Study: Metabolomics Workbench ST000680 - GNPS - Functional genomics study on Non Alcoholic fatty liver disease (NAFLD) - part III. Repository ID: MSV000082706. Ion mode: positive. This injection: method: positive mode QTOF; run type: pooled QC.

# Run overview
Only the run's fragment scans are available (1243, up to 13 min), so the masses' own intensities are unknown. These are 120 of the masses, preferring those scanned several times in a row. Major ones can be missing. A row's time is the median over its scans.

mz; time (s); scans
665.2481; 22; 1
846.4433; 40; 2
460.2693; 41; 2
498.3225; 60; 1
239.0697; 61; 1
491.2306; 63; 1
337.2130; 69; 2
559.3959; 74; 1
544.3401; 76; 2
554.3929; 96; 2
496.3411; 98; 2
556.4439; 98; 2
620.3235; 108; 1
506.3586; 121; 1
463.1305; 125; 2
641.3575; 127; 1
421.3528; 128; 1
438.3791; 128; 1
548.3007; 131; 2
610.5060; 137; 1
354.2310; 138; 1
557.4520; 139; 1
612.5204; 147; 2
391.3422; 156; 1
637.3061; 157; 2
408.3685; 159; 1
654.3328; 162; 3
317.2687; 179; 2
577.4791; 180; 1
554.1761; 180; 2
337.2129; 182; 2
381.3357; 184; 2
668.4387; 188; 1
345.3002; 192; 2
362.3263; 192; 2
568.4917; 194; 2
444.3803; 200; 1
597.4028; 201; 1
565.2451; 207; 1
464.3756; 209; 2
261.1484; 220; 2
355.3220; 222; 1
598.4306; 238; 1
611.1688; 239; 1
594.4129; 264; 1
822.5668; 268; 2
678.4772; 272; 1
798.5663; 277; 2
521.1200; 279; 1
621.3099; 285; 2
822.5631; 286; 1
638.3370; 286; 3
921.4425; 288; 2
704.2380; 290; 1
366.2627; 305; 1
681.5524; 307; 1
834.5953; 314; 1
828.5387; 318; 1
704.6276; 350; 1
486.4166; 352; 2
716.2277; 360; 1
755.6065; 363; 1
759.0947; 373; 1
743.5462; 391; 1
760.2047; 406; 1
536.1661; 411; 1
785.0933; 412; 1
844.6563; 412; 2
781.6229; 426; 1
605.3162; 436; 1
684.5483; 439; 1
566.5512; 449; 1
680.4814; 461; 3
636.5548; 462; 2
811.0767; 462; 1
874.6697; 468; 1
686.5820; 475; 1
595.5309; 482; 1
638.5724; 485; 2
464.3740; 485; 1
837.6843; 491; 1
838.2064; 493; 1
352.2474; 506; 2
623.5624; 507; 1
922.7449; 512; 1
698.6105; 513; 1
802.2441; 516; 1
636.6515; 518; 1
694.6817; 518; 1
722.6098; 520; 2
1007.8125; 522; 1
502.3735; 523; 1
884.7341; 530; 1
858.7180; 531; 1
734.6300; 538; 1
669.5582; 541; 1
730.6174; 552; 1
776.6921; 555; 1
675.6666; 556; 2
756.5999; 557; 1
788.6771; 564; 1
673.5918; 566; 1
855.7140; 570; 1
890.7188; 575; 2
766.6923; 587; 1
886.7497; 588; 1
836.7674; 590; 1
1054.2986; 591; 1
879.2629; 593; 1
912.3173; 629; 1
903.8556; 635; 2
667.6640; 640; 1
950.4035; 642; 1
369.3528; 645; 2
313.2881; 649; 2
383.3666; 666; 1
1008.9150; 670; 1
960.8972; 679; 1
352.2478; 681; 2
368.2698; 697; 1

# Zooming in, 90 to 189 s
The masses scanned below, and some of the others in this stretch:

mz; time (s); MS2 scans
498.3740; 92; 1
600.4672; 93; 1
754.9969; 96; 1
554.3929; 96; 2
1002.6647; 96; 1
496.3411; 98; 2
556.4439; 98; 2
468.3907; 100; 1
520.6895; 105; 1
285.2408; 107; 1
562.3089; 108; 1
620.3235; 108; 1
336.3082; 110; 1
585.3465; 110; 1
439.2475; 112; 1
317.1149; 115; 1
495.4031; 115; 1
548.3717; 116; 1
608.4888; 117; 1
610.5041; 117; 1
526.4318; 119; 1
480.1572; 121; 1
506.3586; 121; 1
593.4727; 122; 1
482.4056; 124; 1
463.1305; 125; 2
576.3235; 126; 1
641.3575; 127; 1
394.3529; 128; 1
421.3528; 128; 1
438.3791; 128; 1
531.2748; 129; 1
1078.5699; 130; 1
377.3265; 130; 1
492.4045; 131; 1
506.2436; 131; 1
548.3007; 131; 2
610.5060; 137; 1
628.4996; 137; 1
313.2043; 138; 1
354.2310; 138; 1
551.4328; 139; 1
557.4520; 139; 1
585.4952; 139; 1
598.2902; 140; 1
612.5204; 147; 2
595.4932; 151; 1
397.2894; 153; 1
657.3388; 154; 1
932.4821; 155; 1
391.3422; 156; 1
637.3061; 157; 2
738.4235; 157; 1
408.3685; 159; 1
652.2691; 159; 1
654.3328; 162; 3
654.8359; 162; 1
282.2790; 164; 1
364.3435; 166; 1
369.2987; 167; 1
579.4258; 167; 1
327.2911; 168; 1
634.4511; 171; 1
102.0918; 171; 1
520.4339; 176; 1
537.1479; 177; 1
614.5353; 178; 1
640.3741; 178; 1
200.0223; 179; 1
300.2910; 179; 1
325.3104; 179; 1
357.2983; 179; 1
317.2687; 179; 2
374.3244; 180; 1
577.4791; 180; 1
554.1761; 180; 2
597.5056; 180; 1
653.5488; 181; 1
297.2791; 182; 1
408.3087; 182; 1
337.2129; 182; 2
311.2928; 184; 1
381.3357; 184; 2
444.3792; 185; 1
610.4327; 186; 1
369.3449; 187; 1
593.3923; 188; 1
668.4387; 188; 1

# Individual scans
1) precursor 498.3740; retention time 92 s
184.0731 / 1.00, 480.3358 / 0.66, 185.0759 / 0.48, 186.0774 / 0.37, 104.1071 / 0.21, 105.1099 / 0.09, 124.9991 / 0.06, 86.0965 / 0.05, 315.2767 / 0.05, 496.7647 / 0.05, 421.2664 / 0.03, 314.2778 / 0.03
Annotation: By mass alone: 104.1071 C5H14NO+, 86.0965 C5H12N+. Commonly read as 104.1071 (choline), though other structures fit.

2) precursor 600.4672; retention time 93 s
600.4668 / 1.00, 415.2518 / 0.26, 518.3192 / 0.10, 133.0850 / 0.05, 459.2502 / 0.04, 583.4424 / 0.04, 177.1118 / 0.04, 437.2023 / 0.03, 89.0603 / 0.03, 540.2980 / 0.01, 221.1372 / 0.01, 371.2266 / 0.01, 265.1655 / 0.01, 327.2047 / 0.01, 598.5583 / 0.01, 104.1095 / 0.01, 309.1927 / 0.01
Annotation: Tentatively Polidocanol, CCCCCCCCCCCCOCCOCCOCCOCCOCCOCCOCCOCCOCCO or a related isomer (C30H62O10, [M+NH4]+). Likely class: Organooxygen compounds.
Assigned peaks:
- m/z 89.0603 C4H9O2+
- m/z 133.0850 C6H13O3+
- m/z 177.1118 C8H17O4+
- m/z 221.1372 C10H21O5+
- m/z 415.2518 C18H39O10+ loss of C12H27N
- m/z 583.4424 C30H63O10+ loss of NH3
- m/z 600.4668 precursor

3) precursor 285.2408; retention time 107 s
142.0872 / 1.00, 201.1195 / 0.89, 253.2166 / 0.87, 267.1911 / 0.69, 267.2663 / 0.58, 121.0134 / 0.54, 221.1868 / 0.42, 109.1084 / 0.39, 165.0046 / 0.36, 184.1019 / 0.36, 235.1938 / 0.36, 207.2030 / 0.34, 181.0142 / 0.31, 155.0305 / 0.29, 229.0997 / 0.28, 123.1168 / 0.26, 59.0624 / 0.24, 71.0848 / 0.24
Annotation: By mass alone: 123.1168 C9H15+, 71.0848 C5H11+.

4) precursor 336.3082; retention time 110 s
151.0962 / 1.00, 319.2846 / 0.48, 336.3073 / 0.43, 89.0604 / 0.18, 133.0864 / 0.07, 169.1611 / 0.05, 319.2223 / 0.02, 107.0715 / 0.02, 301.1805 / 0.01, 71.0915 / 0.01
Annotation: By mass alone: 133.0864 C6H13O3+, 89.0604 C4H9O2+. Commonly read as 89.0604 (polyethylene glycol unit), though other structures fit.

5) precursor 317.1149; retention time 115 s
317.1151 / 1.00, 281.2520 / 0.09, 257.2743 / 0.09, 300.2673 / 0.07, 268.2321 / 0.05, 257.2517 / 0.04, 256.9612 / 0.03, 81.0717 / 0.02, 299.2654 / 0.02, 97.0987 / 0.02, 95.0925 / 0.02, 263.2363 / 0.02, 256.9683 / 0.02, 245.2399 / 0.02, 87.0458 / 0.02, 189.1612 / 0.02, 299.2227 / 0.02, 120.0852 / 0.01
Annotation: No confident match or formula.

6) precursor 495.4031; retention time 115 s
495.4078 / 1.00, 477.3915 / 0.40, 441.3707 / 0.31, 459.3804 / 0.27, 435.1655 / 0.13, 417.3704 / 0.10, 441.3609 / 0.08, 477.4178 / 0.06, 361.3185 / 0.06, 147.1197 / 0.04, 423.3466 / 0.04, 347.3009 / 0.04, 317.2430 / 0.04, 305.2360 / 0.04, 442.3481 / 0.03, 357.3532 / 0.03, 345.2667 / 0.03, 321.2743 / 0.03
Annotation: Precursor loses H2O to 477.3915, 2 H2O to 459.3804, 3 H2O to 441.3707.

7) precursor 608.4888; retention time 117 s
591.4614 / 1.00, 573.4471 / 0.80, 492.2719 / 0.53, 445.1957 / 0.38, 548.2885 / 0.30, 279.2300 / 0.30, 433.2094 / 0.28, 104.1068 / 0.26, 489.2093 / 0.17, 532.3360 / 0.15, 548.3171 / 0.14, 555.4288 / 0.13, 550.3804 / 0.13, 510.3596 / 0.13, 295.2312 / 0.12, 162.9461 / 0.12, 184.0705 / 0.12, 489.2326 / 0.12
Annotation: Tentative composition C36H66NO6+.

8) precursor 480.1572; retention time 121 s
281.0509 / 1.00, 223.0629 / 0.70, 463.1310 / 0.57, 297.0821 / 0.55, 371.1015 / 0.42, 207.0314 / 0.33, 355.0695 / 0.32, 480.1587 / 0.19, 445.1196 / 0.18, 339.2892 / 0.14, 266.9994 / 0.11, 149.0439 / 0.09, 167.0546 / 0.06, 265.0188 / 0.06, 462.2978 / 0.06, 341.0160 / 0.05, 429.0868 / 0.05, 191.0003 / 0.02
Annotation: Precursor loses NH3 to 463.1310, H2O + NH3 to 445.1196.

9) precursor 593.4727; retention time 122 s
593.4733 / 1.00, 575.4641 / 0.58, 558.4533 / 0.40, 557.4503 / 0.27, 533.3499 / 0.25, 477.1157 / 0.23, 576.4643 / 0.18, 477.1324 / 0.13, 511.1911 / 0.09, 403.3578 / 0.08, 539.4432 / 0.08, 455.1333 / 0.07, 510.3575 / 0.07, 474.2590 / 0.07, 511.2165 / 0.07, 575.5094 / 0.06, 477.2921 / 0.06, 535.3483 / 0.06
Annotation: Precursor loses 2 H2O to 557.4503.

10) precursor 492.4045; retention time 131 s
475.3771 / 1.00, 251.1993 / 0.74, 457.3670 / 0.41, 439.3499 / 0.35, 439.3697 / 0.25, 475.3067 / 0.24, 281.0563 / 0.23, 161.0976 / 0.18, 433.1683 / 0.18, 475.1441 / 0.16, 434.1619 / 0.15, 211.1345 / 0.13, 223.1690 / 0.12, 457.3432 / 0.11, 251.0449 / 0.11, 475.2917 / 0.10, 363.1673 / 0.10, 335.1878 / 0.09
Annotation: Tentative composition C30H54NO4+.
Assigned peaks:
- m/z 211.1345 C15H17N+•
- m/z 223.1690 C14H23O2+
- m/z 251.1993 C16H27O2+
- m/z 457.3670 C30H49O3+ loss of H2O + NH3
- m/z 475.3771 C30H51O4+ loss of NH3

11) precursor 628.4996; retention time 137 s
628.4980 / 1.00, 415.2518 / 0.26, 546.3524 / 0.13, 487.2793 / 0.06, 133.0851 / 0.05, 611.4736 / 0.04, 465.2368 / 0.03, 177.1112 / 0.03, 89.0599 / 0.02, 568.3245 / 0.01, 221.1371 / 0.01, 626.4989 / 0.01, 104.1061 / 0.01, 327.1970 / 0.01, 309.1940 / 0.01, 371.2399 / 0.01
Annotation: Ion C32H70NO10+, likely [M+NH4]+ of C32H66O10; structure open. Likely class: Organooxygen compounds.
Candidates for C32H66O10 [M+NH4]+, with the chance of each:
- CCCCCCCCCCCCCCOCCOCCOCCOCCOCCOCCOCCOCCOCCO, p=0.44
- CCCCCCCCCCCCC(C)OCCOCCOCCOCCOCCOCCOCCOCCOCCO (in silico), p=0.03
- not listed, p=0.53
Assigned peaks:
- m/z 89.0599 C4H9O2+
- m/z 133.0851 C6H13O3+
- m/z 177.1112 C8H17O4+
- m/z 221.1371 C10H21O5+
- m/z 415.2518 C18H39O10+
- m/z 611.4736 C32H67O10+ loss of NH3
- m/z 628.4980 precursor

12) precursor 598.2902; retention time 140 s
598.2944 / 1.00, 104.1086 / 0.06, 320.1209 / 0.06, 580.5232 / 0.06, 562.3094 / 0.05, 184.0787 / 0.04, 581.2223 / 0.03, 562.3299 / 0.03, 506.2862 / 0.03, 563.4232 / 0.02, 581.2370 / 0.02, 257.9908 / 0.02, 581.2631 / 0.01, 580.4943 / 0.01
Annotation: Precursor loses NH3 to 581.2631, HCl to 562.3094.

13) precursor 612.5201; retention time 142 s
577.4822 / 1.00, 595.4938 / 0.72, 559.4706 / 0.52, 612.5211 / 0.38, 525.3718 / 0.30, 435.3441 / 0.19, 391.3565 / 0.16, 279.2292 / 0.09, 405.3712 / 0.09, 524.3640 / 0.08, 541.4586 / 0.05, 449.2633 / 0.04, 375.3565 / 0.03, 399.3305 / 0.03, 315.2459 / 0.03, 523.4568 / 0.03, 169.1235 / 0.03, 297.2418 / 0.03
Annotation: Ion C36H70NO6+, likely [M+NH4]+ of C36H66O6; structure open.
Assigned peaks:
- m/z 391.3565 C26H47O2+
- m/z 405.3712 C27H49O2+
- m/z 541.4586 C36H61O3+
- m/z 559.4706 C36H63O4+ loss of 2 H2O + NH3
- m/z 577.4822 C36H65O5+ loss of H2O + NH3
- m/z 595.4938 C36H67O6+ loss of NH3
- m/z 612.5211 precursor

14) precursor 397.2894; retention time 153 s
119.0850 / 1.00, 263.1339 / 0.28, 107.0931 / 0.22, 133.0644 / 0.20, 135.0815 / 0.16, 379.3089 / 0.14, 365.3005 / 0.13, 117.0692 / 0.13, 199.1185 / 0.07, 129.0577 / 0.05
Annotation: By mass alone: 119.0850 C9H11+, 117.0692 C9H9+.

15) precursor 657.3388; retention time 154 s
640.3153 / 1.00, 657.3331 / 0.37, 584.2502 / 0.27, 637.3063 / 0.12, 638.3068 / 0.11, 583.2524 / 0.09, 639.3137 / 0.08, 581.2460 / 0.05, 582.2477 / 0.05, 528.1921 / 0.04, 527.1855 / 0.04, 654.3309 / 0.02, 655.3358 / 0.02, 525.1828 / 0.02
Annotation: Ranked ion formulas (unconfirmed): C32H53N2O10S+ 0.12.

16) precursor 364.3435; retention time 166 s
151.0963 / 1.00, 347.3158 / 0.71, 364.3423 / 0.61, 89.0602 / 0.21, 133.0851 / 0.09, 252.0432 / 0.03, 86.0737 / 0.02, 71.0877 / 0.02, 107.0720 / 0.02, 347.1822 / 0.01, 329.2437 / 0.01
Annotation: Likely 2-[2-(2-tetradecoxyethoxy)ethoxy]ethanol, CCCCCCCCCCCCCCOCCOCCOCCO or a close isomer (C20H42O4, [M+NH4]+). Likely class: Organooxygen compounds.
Assigned peaks:
- m/z 151.0963 C6H15O4+
- m/z 347.3158 C20H43O4+ loss of NH3
- m/z 364.3423 precursor

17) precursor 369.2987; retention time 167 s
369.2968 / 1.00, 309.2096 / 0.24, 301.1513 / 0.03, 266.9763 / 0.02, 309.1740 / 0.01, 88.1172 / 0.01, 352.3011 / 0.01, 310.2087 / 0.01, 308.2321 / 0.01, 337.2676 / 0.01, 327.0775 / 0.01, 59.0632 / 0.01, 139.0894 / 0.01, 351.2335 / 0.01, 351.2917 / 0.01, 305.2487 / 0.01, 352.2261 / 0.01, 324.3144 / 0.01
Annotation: Elutes with scan 16, and together they fit one molecule, C20H42O4, as [M+NH4]+ there and [M+Na]+ here. So this ion is probably C20H42NaO4+.

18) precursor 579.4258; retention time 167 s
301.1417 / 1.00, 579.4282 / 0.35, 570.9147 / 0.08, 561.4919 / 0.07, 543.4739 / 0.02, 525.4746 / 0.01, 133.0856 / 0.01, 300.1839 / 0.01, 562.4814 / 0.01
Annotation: Ranked ion formulas (unconfirmed): C34H59O7+ 0.29.

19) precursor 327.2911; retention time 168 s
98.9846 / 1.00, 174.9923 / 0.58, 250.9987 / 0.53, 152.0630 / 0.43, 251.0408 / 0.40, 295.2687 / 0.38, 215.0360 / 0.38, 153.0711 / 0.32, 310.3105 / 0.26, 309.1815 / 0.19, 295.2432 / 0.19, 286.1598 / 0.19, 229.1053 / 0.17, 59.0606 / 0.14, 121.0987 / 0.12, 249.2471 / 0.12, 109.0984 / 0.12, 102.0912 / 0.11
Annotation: By mass alone: 59.0606 C2H7N2+.

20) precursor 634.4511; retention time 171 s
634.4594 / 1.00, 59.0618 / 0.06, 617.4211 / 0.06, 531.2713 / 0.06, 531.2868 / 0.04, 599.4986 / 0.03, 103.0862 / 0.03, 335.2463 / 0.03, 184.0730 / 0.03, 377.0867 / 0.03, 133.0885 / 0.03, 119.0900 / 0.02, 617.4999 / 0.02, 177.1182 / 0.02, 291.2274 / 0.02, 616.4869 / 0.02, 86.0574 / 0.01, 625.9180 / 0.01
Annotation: Precursor loses NH3 to 617.4211. By mass alone: 103.0862 C4H11N2O+.

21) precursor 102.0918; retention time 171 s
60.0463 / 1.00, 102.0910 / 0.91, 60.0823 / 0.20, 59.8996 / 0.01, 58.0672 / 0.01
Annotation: Tentative composition C5H12NO+.

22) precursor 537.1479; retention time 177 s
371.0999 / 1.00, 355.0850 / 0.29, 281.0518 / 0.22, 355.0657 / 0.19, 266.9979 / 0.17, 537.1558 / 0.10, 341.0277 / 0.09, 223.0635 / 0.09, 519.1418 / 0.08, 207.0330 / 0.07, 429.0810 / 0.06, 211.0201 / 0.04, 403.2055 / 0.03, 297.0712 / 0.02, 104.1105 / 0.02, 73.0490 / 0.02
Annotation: Reads as siloxane background ion.

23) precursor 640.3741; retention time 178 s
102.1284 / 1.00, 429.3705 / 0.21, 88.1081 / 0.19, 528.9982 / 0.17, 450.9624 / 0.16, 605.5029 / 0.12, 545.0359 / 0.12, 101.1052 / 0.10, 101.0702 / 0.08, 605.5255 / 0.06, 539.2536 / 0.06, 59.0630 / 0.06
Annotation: By mass alone: 102.1284 C6H16N+, 101.0702 C4H9N2O+.

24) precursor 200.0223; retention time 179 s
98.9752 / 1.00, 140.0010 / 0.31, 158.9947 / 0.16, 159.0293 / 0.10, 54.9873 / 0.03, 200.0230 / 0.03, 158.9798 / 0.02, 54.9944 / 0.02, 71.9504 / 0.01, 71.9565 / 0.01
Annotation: Reads as calcium adduct ion (CaC6H10NO4+).

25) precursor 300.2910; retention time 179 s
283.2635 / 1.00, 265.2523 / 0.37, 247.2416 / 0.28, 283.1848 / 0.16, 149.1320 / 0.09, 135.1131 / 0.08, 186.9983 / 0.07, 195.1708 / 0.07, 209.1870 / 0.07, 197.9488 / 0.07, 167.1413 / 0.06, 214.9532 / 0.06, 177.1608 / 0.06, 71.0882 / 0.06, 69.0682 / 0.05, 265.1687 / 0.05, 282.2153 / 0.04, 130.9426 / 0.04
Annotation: Ranked ion formulas (unconfirmed): C18H38NO2+ 0.76. If right, neutral C18H37NO2, [M+H]+. Assuming C18H38NO2+: assigned product ions: 283.2635 C18H35O2+, 265.2523 C18H33O+, 247.2416 C18H31+, 149.1320 C11H17+. Precursor loses NH3 to 283.2635, H2O + NH3 to 265.2523.

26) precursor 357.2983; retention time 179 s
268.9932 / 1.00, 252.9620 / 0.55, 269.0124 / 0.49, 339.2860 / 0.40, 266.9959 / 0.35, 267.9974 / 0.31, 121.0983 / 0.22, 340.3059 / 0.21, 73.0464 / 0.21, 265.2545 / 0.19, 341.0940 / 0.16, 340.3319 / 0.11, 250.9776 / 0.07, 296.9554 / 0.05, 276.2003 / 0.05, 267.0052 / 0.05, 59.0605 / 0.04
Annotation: Tentative composition C21H41O4+. This scan alone may not settle the call.

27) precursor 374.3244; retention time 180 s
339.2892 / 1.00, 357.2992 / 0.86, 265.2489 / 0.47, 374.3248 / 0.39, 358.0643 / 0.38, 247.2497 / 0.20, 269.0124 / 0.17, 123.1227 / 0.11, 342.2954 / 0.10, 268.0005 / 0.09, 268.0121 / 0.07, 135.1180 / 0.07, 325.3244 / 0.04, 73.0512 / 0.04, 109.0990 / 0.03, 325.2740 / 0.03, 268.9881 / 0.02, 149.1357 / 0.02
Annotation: Tentatively the lipid MG 18:1 (C21H40O4, [M+NH4]+).
Assigned peaks:
- m/z 339.2892 C21H39O3+ loss of H2O + NH3
- m/z 357.2992 C21H41O4+ loss of NH3
- m/z 374.3248 precursor

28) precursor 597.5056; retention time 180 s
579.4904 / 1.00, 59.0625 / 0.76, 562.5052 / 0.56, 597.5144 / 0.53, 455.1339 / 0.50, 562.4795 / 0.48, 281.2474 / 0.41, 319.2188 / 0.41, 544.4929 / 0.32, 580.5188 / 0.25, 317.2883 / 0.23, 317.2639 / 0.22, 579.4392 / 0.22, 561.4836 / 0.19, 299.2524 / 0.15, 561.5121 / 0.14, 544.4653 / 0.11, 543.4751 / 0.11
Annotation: Precursor loses 2 H2O to 561.4836.

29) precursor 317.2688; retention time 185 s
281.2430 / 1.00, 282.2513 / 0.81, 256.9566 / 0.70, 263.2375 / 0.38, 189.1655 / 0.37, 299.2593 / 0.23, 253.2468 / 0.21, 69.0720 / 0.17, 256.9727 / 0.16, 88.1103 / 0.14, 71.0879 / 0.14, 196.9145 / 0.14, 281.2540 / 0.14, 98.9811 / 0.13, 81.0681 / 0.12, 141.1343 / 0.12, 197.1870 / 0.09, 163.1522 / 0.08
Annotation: Ion C18H37O4+, likely [M+H]+ of C18H36O4; structure open.

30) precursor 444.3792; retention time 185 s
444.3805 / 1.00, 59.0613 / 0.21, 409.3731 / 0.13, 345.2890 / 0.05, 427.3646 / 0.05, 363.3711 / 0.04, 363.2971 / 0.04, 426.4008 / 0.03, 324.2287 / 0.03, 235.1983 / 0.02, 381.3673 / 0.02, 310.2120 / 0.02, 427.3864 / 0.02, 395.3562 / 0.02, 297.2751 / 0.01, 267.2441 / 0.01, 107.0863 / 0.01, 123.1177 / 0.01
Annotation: By mass alone: 107.0863 C8H11+, 59.0613 C2H7N2+.

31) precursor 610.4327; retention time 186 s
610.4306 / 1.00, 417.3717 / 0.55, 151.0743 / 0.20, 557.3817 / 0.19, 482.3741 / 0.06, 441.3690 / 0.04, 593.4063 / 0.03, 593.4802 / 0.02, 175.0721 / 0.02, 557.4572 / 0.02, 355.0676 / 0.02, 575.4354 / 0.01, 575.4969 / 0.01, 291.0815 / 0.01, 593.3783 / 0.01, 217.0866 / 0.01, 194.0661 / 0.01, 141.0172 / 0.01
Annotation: Ion C34H60NO8+, likely [M+NH4]+ of C34H56O8; structure open. Likely class: Prenol lipids.
Candidates for C34H56O8 [M+NH4]+, with the chance of each:
- Cc1c(OC2OC(C(=O)O)C(O)C(O)C2O)cc2c(c1C)OC(C)(CCCC(C)CCCC(C)CCCC(C)C)CC2 (in silico), p=0.19
- not listed, p=0.81
Assigned peaks:
- m/z 151.0743 C9H11O2+
- m/z 417.3717 C28H49O2+ loss of C6H11NO6
- m/z 482.3741 C32H50O3+•
- m/z 557.3817 C34H53O6+ loss of 2 H2O + NH3
- m/z 593.4063 C34H57O8+ loss of NH3
- m/z 610.4306 precursor

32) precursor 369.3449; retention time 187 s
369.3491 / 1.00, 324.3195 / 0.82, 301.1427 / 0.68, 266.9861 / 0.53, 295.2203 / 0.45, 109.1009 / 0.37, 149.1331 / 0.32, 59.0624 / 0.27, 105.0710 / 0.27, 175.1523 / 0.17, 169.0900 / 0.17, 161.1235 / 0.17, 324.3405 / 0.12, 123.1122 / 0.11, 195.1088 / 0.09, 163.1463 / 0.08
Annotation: By mass alone: 149.1331 C11H17+, 109.1009 C8H13+.

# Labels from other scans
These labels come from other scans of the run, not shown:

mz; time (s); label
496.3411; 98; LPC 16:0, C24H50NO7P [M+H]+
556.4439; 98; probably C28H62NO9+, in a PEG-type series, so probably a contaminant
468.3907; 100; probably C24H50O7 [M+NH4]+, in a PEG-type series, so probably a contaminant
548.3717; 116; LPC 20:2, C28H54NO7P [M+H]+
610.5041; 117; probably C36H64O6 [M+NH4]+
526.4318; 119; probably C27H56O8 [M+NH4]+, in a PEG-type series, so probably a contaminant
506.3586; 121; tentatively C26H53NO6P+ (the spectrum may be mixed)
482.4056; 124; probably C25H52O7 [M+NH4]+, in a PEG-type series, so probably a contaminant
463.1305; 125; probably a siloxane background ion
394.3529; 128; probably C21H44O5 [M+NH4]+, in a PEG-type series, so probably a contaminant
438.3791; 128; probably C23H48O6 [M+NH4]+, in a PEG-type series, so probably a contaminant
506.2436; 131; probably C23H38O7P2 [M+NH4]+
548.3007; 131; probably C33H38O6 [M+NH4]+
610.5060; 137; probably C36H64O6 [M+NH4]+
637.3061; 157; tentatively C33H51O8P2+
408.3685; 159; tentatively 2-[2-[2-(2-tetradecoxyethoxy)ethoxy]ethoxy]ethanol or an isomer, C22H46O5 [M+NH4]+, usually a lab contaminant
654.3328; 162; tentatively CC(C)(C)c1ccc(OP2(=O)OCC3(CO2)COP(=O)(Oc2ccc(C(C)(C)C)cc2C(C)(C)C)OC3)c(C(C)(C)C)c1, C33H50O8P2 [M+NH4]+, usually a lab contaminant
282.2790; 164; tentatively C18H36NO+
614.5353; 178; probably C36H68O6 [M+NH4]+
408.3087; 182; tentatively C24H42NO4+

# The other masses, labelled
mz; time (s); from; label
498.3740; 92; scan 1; unknown
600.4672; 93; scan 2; tentatively Polidocanol or an isomer, C30H62O10 [M+NH4]+, usually a lab contaminant
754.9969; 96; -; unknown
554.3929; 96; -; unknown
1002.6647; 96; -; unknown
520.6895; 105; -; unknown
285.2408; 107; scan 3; unknown
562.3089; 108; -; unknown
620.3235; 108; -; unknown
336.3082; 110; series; likely a PEG-type polymer or detergent, one of a series with steps of C2H4O
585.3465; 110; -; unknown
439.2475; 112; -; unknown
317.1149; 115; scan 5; unknown
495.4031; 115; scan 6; unknown
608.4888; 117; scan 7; tentatively C36H66NO6+
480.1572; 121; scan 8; unknown
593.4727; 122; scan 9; unknown
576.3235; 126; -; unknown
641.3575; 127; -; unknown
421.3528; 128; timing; probably [M+H]+ of the molecule that gives 438.3791 (C23H48O6), in a PEG-type series, so probably a contaminant
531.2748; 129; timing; probably [M+H]+ of the molecule that gives 548.3007 (C33H38O6)
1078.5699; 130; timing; probably [2M+NH4]+ of the molecule that gives 548.3007 (C33H38O6)
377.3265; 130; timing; probably [M+H]+ of the molecule that gives 394.3529 (C21H44O5), in a PEG-type series, so probably a contaminant
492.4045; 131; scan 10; tentatively C30H54NO4+
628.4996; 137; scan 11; probably C32H66O10 [M+NH4]+
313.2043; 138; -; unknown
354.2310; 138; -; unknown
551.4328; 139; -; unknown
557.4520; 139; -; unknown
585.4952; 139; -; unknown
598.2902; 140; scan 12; unknown
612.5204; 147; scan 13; probably C36H66O6 [M+NH4]+
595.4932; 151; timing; probably [M+H]+ of the molecule that gives 612.5204 (C36H66O6)
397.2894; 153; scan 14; unknown
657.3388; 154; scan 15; unknown
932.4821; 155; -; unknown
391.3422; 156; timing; probably [M+H]+ of the molecule that gives 408.3685 (C22H46O5), usually a lab contaminant
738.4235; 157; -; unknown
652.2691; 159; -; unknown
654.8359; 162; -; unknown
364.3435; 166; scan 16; likely 2-[2-(2-tetradecoxyethoxy)ethoxy]ethanol or an isomer, C20H42O4 [M+NH4]+, usually a lab contaminant
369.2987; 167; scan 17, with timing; probably [M+Na]+ of the molecule that gives 364.3435 (likely 2-[2-(2-tetradecoxyethoxy)ethoxy]ethanol or an isomer), usually a lab contaminant
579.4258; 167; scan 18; unknown
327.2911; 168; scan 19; unknown
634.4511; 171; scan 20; unknown
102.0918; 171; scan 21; tentatively C5H12NO+
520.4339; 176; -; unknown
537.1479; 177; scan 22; probably a siloxane background ion
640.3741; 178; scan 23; unknown
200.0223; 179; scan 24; probably a calcium adduct ion
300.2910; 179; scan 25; unknown
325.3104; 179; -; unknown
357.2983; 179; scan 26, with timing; probably [M+H]+ of the molecule that gives 374.3244 (tentatively MG 18:1)
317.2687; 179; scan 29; probably C18H36O4 [M+H]+
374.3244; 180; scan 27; tentatively MG 18:1, C21H40O4 [M+NH4]+
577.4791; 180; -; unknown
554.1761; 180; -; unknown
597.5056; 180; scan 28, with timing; probably [M+H]+ of the molecule that gives 614.5353 (C36H68O6)
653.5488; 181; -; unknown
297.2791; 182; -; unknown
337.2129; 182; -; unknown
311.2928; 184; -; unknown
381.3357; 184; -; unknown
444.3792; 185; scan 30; unknown
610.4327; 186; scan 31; probably C34H56O8 [M+NH4]+
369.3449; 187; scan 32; unknown
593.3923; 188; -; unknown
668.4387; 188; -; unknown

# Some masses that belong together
- At 128 s, 2 masses probably come from one molecule, C21H44O5, in a PEG-type series, so probably a contaminant: 394.3529 [M+NH4]+ and 377.3265 [M+H]+.
- At 128 s, 2 masses probably come from one molecule, C23H48O6, in a PEG-type series, so probably a contaminant: 438.3791 [M+NH4]+ and 421.3528 [M+H]+.
- At 131 s, 3 masses probably come from one molecule, C33H38O6: 548.3007 [M+NH4]+, 531.2748 [M+H]+ and 1078.5699 [2M+NH4]+.
- At 147 s, 2 masses probably come from one molecule, C36H66O6: 612.5204 [M+NH4]+ and 595.4932 [M+H]+.
- At 159 s, 2 masses probably come from one molecule, tentatively 2-[2-[2-(2-tetradecoxyethoxy)ethoxy]ethoxy]ethanol or an isomer (C22H46O5), usually a lab contaminant: 408.3685 [M+NH4]+ and 391.3422 [M+H]+.
- At 166 s, 2 masses probably come from one molecule, likely 2-[2-(2-tetradecoxyethoxy)ethoxy]ethanol or an isomer (C20H42O4), usually a lab contaminant: 364.3435 [M+NH4]+ and 369.2987 [M+Na]+.
- At 178 s, 2 masses probably come from one molecule, C36H68O6: 614.5353 [M+NH4]+ and 597.5056 [M+H]+.
- At 180 s, 2 masses probably come from one molecule, tentatively MG 18:1 (C21H40O4): 374.3244 [M+NH4]+ and 357.2983 [M+H]+.